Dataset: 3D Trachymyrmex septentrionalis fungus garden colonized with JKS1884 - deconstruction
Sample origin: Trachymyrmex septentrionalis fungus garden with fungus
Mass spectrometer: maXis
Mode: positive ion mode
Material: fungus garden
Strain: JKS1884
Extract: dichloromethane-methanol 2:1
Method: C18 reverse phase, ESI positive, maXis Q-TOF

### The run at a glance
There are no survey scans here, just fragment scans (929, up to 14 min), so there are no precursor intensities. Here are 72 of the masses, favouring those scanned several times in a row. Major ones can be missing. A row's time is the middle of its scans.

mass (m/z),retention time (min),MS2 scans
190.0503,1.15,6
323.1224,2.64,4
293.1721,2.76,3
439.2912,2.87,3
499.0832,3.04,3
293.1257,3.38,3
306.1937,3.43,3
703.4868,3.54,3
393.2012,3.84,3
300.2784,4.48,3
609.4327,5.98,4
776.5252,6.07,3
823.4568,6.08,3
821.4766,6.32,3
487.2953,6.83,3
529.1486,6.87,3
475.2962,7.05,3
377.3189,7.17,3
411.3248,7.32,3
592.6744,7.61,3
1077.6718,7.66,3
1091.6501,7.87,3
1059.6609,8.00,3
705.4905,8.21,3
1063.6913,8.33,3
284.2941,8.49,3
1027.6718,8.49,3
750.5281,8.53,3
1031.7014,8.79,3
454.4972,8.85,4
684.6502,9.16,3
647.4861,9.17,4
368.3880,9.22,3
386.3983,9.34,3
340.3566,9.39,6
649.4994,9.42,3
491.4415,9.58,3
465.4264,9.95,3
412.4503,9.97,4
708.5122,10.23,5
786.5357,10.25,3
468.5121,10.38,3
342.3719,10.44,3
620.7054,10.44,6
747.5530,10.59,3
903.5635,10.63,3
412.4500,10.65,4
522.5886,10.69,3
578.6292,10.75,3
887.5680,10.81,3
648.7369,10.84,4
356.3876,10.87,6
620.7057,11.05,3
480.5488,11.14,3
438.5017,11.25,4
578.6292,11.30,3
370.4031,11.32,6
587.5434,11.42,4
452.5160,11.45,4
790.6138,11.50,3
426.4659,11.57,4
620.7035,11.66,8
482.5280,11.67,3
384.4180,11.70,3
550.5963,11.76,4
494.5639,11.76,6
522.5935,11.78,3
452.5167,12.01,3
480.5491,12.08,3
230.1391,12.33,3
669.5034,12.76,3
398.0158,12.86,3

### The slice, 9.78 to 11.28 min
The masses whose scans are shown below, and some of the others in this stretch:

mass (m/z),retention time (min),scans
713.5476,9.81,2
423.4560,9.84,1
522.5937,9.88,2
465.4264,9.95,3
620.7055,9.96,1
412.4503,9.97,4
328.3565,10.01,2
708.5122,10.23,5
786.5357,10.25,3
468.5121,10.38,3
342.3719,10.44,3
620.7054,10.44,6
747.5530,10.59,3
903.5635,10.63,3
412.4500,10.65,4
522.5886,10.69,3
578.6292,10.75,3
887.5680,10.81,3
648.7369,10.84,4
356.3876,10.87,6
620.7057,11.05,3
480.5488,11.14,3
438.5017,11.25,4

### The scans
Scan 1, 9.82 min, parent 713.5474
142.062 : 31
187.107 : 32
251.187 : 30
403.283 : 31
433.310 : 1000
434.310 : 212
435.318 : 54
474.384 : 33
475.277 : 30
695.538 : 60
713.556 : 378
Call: Ion formula probably C46H74NaO4+. Estimated probability 0.63. Class: Steroids and steroid derivatives.
Peaks: 695.538 = C46H72NaO3+ (loss of H2O); 713.556 = C46H74NaO4+ (precursor)

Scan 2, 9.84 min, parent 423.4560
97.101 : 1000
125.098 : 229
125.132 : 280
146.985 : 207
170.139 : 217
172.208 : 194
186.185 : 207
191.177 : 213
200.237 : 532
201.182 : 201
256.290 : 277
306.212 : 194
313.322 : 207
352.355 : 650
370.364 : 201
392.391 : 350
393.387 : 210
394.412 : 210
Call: Ion formula probably C29H59O+. Some main peaks are unassigned, so the spectrum may be mixed.

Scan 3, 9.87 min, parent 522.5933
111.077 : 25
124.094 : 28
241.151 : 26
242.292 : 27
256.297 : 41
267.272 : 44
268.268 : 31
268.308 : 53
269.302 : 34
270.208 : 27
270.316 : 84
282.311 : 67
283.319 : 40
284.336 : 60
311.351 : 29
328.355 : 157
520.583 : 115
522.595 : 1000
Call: Ion formula probably C36H76N+. This scan alone may not settle the call.

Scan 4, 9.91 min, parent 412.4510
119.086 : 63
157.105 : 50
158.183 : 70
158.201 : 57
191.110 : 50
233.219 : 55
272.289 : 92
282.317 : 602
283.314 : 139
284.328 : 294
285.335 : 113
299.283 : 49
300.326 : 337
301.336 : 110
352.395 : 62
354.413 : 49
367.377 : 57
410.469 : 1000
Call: Ion formula probably C27H58NO+. This scan alone may not settle the call.

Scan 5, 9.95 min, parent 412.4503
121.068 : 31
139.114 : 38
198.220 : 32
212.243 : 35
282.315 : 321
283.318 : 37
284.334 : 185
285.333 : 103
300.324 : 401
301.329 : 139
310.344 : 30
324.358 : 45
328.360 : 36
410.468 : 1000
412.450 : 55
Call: Ion formula probably C27H58NO+. This scan alone may not settle the call. Some main peaks are unassigned, so the spectrum may be mixed.

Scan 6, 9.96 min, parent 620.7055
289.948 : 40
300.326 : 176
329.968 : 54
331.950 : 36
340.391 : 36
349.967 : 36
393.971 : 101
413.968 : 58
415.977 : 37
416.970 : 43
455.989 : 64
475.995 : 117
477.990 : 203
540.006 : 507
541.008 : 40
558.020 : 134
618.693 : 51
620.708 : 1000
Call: Likely inorganic or metal-containing ion. Estimated probability 0.80.

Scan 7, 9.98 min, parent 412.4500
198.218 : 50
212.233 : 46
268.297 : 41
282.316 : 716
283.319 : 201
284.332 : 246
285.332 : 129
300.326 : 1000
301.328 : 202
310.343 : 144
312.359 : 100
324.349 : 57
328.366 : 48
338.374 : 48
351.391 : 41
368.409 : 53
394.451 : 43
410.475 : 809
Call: Ion formula probably C27H58NO+. This scan alone may not settle the call. Estimated probability 0.84.
Ranked candidates for C27H58NO [M]+: 2-hydroxypropyl(trioctyl)azanium, CCCCCCCC[N+](CCCCCCCC)(CCCCCCCC)CC(C)O, p=0.15; something else, p=0.85
Peaks: 282.316 = C19H40N+; 284.332 = C19H42N+; 300.326 = C19H42NO+

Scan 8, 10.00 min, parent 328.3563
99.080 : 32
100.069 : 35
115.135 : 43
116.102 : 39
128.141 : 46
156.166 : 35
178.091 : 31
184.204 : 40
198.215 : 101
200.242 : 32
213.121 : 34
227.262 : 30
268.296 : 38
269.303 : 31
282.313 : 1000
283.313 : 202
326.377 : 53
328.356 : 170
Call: Ion formula probably C21H46NO+.

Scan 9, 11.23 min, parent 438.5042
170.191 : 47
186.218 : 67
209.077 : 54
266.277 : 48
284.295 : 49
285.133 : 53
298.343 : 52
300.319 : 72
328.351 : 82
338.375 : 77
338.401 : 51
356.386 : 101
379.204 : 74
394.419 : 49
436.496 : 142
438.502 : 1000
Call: Ion formula probably C30H64N+. This scan alone may not settle the call.

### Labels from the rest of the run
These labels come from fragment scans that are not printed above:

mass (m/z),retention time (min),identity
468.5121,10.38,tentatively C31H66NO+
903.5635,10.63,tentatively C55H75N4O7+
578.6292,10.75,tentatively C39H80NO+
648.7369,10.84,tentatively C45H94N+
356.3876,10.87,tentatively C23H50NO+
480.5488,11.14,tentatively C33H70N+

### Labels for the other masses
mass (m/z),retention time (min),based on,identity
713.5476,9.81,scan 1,tentatively C46H74NaO4+
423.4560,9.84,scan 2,tentatively C29H59O+ (the spectrum may be mixed)
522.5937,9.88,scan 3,tentatively C36H76N+
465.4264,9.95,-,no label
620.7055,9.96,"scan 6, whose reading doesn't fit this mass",no label
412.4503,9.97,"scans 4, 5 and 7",tentatively C27H58NO+
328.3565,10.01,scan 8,tentatively C21H46NO+
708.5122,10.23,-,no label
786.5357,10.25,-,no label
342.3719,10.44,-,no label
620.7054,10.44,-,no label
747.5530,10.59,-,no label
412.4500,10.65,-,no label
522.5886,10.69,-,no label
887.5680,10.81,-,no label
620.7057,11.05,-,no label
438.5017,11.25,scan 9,tentatively C30H64N+